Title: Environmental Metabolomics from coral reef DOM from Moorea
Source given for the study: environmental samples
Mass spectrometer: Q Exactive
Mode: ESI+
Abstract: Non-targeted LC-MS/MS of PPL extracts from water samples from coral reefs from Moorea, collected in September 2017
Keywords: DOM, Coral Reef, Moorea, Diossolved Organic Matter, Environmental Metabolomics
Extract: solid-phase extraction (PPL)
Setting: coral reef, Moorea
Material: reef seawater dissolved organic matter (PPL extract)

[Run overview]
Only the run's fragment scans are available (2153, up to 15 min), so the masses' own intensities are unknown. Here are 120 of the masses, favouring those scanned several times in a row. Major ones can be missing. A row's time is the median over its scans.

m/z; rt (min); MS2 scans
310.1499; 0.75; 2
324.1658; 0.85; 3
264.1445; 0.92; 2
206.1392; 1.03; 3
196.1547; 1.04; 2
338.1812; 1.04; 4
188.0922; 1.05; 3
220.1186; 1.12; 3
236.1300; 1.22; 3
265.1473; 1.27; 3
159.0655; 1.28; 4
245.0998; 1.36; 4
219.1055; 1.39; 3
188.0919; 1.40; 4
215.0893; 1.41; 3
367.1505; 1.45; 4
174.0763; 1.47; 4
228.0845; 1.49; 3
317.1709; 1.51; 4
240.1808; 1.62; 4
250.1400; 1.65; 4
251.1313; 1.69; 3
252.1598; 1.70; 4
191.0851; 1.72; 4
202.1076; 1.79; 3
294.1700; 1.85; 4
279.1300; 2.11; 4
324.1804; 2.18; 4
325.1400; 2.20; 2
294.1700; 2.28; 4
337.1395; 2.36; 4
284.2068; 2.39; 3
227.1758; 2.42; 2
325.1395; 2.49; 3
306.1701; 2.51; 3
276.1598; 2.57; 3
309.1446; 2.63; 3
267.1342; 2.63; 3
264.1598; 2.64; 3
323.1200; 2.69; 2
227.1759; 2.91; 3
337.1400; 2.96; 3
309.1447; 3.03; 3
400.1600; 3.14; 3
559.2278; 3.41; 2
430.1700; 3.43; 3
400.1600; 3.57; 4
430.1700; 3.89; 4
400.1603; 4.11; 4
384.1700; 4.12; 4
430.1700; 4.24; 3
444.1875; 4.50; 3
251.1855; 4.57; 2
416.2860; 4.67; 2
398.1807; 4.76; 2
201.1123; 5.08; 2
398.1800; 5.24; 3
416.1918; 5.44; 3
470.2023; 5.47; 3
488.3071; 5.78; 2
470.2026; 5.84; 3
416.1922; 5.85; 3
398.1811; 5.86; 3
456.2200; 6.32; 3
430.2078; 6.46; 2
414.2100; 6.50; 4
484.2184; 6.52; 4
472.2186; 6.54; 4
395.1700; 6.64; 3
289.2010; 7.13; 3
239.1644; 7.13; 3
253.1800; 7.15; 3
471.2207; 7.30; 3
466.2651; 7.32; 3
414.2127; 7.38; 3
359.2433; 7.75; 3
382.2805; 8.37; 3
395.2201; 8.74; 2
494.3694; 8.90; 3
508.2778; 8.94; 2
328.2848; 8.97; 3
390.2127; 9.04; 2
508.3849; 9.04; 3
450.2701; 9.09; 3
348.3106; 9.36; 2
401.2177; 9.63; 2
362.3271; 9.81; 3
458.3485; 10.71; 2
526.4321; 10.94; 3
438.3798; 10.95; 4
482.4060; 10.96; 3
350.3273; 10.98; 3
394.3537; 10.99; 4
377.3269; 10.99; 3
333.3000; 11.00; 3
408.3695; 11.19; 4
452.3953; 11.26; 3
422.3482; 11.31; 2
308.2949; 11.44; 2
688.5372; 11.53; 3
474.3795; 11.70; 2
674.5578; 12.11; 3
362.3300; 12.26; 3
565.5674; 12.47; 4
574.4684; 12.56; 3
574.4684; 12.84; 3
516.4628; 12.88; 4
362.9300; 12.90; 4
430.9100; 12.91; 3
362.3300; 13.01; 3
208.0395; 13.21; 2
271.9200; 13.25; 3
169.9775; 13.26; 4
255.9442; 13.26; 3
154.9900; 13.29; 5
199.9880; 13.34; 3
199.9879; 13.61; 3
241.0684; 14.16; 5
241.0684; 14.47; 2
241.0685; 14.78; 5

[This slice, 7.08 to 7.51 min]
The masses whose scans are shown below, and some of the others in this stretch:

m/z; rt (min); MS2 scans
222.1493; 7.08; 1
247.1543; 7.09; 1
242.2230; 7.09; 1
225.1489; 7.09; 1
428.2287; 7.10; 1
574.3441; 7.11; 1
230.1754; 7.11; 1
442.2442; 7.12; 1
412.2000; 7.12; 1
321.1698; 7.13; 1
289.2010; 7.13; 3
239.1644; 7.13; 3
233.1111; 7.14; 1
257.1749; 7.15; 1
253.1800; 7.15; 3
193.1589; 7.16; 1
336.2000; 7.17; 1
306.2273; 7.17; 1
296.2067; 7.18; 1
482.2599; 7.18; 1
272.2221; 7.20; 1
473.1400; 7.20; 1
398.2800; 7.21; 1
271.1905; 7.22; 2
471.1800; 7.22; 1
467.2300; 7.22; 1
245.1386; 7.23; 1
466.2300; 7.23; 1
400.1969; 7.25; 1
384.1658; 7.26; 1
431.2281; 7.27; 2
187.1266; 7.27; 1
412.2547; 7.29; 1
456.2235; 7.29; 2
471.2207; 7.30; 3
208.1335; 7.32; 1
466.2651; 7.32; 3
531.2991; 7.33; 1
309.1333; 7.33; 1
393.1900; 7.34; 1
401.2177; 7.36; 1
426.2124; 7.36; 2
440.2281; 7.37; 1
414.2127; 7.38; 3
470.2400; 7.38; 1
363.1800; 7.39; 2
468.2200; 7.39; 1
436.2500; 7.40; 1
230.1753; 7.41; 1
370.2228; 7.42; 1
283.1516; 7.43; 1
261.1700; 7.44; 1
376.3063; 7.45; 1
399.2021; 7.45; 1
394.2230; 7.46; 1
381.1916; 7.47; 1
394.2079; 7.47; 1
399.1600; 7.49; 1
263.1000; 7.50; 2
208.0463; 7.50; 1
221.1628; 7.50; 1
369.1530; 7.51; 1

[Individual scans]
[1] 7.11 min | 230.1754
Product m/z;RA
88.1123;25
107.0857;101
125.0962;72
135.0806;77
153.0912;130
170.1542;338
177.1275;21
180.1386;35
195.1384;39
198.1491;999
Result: C12H24NO3+; most likely C12H23NO3 as [M+H]+. No structure assigned.

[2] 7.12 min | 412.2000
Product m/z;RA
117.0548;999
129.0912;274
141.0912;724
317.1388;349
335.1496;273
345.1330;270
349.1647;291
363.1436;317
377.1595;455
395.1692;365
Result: By mass alone: 141.0912 C8H13O2+, 129.0912 C7H13O2+, 117.0548 C5H9O3+.

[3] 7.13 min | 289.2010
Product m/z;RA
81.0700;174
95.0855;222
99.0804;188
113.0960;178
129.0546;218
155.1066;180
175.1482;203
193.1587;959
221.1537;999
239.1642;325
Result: Peaks explained: 239.1642 C14H23O3+, 221.1537 C14H21O2+, 193.1587 C13H21O+, 95.0855 C7H11+. C15H29O5+; most likely C15H28O5 as [M+H]+. No structure assigned.

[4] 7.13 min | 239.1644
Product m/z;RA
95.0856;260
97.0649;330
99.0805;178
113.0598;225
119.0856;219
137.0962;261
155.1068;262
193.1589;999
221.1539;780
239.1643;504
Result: Ion formula C14H23O3+; adduct and structure open.

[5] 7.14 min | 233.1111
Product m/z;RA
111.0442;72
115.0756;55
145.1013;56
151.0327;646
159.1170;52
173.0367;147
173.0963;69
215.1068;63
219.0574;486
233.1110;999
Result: Assigned ions: 159.1170 C12H15+, 151.0327 C7H7N2S+, 145.1013 C11H13+. [M+H]+ of C13H16N2S; a weak lead is N-Cyclohexyl-1,3-benzothiazol-2-amine, c1ccc2sc(NC3CCCCC3)nc2c1 or something close to it.

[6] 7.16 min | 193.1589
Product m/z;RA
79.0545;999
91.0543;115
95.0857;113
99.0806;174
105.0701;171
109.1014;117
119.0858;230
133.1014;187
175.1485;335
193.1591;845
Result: Ion formula C13H21O+; adduct and structure open.

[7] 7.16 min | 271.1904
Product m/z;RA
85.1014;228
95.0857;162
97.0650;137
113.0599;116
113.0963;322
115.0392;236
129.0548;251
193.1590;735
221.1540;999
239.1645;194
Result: Assigned ions: 221.1540 C14H21O2+, 193.1590 C13H21O+. C15H27O4+; most likely C15H26O4 as [M+H]+. No structure assigned.

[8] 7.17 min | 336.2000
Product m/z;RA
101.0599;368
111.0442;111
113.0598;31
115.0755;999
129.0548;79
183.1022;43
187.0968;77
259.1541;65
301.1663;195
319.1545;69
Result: Peaks explained: 259.1541 C13H23O5+, 187.0968 C9H15O4+, 129.0548 C6H9O3+, 115.0755 C6H11O2+, 111.0442 C6H7O2+, 101.0599 C5H9O2+. C15H30NO7+; most likely C15H26O7 as [M+NH4]+. No structure assigned.

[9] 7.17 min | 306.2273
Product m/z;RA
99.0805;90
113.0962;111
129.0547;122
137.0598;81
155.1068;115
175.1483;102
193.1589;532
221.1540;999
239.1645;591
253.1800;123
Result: Elutes with scan 3, and the two masses fit one molecule, C15H28O5, as [M+H]+ there and [M+NH4]+ here. So this ion is probably C15H32NO5+.

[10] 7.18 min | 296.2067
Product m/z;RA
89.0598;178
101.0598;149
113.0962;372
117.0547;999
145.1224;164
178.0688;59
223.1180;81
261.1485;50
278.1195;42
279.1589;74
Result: C13H30NO6+; most likely C13H26O6 as [M+NH4]+. No structure assigned. Likely class: Carboxylic acids and derivatives.
Possible structures for C13H26O6 [M+NH4]+ (probability): 0.44 methyl 2-[2-[2-(2-butoxyethoxy)ethoxy]ethoxy]acetate, CCCCOCCOCCOCCOCC(=O)OC | 0.03 3-[2-[2-(2-butoxyethoxy)ethoxy]ethoxy]propanoic acid, CCCCOCCOCCOCCOCCC(=O)O | 0.53 none of these

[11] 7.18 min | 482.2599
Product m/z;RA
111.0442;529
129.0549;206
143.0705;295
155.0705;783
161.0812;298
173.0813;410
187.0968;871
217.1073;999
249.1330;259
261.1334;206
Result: Fragment formulas: 217.1073 C10H17O5+, 187.0968 C9H15O4+, 155.0705 C8H11O3+. C21H40NO11+; most likely C21H36O11 as [M+NH4]+. No structure assigned.

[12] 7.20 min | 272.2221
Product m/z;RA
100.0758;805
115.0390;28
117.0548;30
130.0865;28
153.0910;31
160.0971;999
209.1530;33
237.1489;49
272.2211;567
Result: C15H30NO3+; most likely C15H29NO3 as [M+H]+. No structure assigned. A better scan would help confirm this.

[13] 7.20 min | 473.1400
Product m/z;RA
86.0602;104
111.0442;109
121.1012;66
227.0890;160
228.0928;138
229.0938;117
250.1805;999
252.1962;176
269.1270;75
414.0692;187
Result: By mass alone: 121.1012 C9H13+, 111.0442 C6H7O2+, 86.0602 C4H8NO+.

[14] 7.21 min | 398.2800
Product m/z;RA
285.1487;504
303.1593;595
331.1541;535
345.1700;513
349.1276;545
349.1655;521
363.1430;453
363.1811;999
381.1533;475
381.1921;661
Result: Unknown.

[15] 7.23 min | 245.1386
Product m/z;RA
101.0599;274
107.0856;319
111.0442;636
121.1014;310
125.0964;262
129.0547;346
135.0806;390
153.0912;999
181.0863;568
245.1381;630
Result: Ion formula probably C12H21O5+.

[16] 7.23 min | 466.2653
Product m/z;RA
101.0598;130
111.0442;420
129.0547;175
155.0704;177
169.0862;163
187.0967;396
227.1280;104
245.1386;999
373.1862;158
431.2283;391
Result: C21H40NO10+; most likely C21H36O10 as [M+NH4]+. No structure assigned.

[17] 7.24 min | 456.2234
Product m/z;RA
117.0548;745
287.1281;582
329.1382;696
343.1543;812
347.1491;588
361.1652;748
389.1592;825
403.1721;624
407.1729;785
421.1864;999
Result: Fragments: 421.1864 C22H29O8+, 389.1592 C21H25O7+, 343.1543 C20H23O5+. C22H34NO9+; most likely C22H30O9 as [M+NH4]+. No structure assigned.

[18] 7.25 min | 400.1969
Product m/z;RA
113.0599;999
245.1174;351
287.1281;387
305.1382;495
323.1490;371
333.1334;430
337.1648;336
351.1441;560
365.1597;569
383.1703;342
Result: C19H30NO8+; most likely C19H26O8 as [M+NH4]+. No structure assigned.

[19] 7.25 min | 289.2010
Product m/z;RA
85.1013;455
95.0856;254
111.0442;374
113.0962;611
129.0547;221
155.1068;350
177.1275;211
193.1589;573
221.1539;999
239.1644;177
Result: C15H29O5+; most likely C15H28O5 as [M+H]+. No structure assigned.

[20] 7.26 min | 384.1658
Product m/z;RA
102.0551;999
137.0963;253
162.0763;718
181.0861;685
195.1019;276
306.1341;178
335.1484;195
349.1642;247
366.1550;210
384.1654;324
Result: Ion formula C18H26NO8+; adduct and structure open. Likely class: Carboxylic acids and derivatives.

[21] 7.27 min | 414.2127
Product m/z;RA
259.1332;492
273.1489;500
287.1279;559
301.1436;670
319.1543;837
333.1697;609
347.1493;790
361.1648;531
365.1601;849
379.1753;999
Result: C20H32NO8+; most likely C20H28O8 as [M+NH4]+. No structure assigned.

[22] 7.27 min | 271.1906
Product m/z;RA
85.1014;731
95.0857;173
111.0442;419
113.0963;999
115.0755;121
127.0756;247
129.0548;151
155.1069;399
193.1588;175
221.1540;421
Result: Assigned ions: 221.1540 C14H21O2+, 113.0963 C7H13O+, 111.0442 C6H7O2+, 85.1014 C6H13+. C15H27O4+; most likely C15H26O4 as [M+H]+. No structure assigned.

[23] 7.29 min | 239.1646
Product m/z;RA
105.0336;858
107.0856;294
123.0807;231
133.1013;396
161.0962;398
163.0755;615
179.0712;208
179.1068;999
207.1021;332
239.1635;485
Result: Fragment formulas: 179.1068 C11H15O2+, 161.0962 C11H13O+, 133.1013 C10H13+, 123.0807 C8H11O+, 107.0856 C8H11+, 105.0336 C7H5O+. Ion formula C14H23O3+; adduct and structure open.

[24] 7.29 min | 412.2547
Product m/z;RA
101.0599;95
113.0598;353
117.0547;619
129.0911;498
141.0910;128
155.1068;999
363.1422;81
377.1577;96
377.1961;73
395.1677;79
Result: C18H38NO9+; most likely C18H34O9 as [M+NH4]+. No structure assigned.

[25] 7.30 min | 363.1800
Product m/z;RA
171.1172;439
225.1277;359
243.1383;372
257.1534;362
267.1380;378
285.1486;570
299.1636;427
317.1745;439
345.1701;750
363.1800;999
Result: Ion formula C20H27O6+; adduct and structure open.

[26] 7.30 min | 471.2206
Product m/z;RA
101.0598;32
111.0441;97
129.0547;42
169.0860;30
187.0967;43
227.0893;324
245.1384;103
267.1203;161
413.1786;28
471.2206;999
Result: Comes out with scan 16, and together they fit one molecule, C21H36O10, as [M+NH4]+ there and [M+Na]+ here. The ion is then C21H36NaO10+.

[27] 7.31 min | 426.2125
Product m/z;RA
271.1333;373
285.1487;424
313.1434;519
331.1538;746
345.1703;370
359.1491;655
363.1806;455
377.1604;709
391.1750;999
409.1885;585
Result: Assigned ions: 391.1750 C21H27O7+, 377.1604 C20H25O7+, 363.1806 C20H27O6+, 359.1491 C20H23O6+, 331.1538 C19H23O5+, 313.1434 C19H21O4+. C21H32NO8+; most likely C21H28O8 as [M+NH4]+. No structure assigned.

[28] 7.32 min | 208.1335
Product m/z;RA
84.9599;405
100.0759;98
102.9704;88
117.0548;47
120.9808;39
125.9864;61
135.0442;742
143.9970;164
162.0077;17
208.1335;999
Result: Ion formula C12H18NO2+; adduct and structure open.

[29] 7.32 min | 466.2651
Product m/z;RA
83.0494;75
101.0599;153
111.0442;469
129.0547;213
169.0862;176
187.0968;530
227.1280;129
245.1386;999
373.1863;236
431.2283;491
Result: C21H40NO10+; most likely C21H36O10 as [M+NH4]+. No structure assigned.

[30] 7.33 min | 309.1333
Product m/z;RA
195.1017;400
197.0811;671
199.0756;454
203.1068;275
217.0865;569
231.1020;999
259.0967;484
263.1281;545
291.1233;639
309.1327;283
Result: C16H21O6+; most likely C16H20O6 as [M+H]+. No structure assigned.

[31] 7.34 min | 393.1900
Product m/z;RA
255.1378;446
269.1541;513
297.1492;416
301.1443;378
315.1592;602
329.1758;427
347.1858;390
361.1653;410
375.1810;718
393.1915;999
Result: Fragments: 375.1810 C21H27O6+, 315.1592 C19H23O4+. C21H29O7+; most likely C21H28O7 as [M+H]+. No structure assigned.

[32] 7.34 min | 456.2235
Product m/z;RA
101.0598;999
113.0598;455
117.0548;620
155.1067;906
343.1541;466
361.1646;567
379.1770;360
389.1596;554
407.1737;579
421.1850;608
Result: C22H34NO9+; most likely C22H30O9 as [M+NH4]+. No structure assigned.

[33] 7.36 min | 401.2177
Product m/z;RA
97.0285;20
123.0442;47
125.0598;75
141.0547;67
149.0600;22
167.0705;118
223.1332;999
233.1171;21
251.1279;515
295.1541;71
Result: Ion formula probably C20H33O8+.

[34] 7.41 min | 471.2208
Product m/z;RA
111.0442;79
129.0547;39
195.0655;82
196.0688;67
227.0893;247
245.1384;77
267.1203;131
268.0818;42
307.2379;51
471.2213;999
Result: Comes out with scan 16, and the two masses fit one molecule, C21H36O10, as [M+NH4]+ there and [M+Na]+ here. So this ion is probably C21H36NaO10+.

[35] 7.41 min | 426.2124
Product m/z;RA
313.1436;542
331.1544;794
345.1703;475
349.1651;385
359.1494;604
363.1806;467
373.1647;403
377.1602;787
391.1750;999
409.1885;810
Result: C21H32NO8+; most likely C21H28O8 as [M+NH4]+. No structure assigned.

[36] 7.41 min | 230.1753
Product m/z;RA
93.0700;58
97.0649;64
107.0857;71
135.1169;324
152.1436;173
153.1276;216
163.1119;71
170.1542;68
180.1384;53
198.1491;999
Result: C12H24NO3+; most likely C12H23NO3 as [M+H]+. No structure assigned.

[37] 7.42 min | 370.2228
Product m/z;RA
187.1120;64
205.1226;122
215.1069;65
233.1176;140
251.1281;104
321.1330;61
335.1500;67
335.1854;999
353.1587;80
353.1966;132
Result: C19H32NO6+; most likely C19H28O6 as [M+NH4]+. No structure assigned.

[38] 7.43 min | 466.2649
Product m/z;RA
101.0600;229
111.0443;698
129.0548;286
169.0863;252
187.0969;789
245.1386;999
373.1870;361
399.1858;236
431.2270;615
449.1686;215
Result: C21H40NO10+; most likely C21H36O10 as [M+NH4]+. No structure assigned.

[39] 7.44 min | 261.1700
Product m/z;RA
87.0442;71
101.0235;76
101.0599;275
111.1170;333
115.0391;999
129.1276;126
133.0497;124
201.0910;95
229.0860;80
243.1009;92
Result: Fragment formulas: 115.0391 C5H7O3+, 111.1170 C8H15+, 101.0599 C5H9O2+. C13H25O5+; most likely C13H24O5 as [M+H]+. No structure assigned.
Possible structures for C13H24O5 [M+H]+ (probability): 0.16 COC(=O)CCC(=O)OCCCCCCCCO (in silico) | 0.84 none of these

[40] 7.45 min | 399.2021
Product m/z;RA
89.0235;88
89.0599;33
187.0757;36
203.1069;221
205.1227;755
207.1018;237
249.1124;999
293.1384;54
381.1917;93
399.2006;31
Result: Ion formula probably C20H31O8+. Another ion of the same compound would help confirm this.

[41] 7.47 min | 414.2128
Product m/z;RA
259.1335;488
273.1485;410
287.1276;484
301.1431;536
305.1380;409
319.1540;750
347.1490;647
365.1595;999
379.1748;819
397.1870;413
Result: C20H32NO8+; most likely C20H28O8 as [M+NH4]+. No structure assigned.

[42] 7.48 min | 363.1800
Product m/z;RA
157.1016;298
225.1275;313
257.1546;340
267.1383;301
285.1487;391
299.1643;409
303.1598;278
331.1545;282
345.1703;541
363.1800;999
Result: C20H27O6+; most likely C20H26O6 as [M+H]+. No structure assigned.

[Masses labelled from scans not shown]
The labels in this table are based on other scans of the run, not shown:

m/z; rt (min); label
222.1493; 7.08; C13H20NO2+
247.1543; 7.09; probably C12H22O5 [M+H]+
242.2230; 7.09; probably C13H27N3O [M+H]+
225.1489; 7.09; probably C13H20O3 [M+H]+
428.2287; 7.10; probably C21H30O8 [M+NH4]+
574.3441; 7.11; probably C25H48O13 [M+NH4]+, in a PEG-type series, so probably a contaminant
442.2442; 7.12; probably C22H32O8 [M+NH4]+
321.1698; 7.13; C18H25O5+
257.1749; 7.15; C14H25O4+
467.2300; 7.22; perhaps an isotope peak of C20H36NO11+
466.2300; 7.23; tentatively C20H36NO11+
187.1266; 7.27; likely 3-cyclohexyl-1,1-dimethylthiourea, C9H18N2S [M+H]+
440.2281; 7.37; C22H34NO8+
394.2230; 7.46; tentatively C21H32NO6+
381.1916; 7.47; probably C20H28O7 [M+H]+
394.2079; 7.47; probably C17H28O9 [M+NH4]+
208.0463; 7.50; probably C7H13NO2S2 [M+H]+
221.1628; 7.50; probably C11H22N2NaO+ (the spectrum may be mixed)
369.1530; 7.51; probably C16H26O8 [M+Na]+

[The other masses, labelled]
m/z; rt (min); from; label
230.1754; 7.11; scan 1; probably C12H23NO3 [M+H]+
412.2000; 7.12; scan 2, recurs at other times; not assigned (perhaps background, or a peak's tail)
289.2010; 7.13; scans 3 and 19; probably C15H28O5 [M+H]+
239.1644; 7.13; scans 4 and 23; C14H23O3+
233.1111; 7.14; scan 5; tentatively N-Cyclohexyl-1,3-benzothiazol-2-amine or an isomer, C13H16N2S [M+H]+, usually a lab contaminant
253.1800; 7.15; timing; probably [M+H-H2O]+ of the molecule that gives 271.1905 (C15H26O4)
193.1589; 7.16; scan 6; C13H21O+
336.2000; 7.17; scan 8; probably C15H26O7 [M+NH4]+
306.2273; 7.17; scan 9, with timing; probably [M+NH4]+ of the molecule that gives 289.2010 (C15H28O5)
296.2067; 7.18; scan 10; probably C13H26O6 [M+NH4]+
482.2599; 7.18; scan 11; probably C21H36O11 [M+NH4]+
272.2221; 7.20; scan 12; probably C15H29NO3 [M+H]+
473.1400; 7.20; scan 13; not assigned
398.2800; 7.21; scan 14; not assigned
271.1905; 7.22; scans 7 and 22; probably C15H26O4 [M+H]+
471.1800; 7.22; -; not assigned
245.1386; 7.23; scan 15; tentatively C12H21O5+
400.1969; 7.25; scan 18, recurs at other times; probably C19H26O8 [M+NH4]+ (perhaps background, or a peak's tail)
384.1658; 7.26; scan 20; C18H26NO8+
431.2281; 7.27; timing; probably [M+H-H2O]+ of the molecule that gives 466.2651 (C21H36O10)
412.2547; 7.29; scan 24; probably C18H34O9 [M+NH4]+
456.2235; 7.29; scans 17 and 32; probably C22H30O9 [M+NH4]+
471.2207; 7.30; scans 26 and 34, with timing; probably [M+Na]+ of the molecule that gives 466.2651 (C21H36O10)
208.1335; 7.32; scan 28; C12H18NO2+
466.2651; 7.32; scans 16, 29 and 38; probably C21H36O10 [M+NH4]+
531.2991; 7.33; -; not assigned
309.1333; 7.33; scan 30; probably C16H20O6 [M+H]+
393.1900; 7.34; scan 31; probably C21H28O7 [M+H]+
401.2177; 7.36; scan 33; tentatively C20H33O8+
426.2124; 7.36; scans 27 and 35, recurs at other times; probably C21H28O8 [M+NH4]+ (perhaps background, or a peak's tail)
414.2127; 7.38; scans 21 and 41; probably C20H28O8 [M+NH4]+
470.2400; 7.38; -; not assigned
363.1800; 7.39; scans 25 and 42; probably C20H26O6 [M+H]+
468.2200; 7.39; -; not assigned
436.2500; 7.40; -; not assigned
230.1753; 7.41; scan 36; probably C12H23NO3 [M+H]+
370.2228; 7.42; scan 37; probably C19H28O6 [M+NH4]+
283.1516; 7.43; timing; probably [M+Na]+ of the molecule that gives 261.1700 (C13H24O5)
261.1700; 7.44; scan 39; probably C13H24O5 [M+H]+
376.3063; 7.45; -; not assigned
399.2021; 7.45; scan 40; tentatively C20H31O8+
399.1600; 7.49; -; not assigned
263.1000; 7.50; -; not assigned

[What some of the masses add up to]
- At 7.13 min, 2 masses probably come from one molecule, C15H28O5: 289.2010 [M+H]+ and 306.2273 [M+NH4]+.
- At 7.22 min, 2 masses probably come from one molecule, C15H26O4: 271.1905 [M+H]+ and 253.1800 [M+H-H2O]+.
- At 7.32 min, 3 masses probably come from one molecule, C21H36O10: 466.2651 [M+NH4]+, 471.2207 [M+Na]+ and 431.2281 [M+H-H2O]+.
- At 7.44 min, 2 masses probably come from one molecule, C13H24O5: 261.1700 [M+H]+ and 283.1516 [M+Na]+.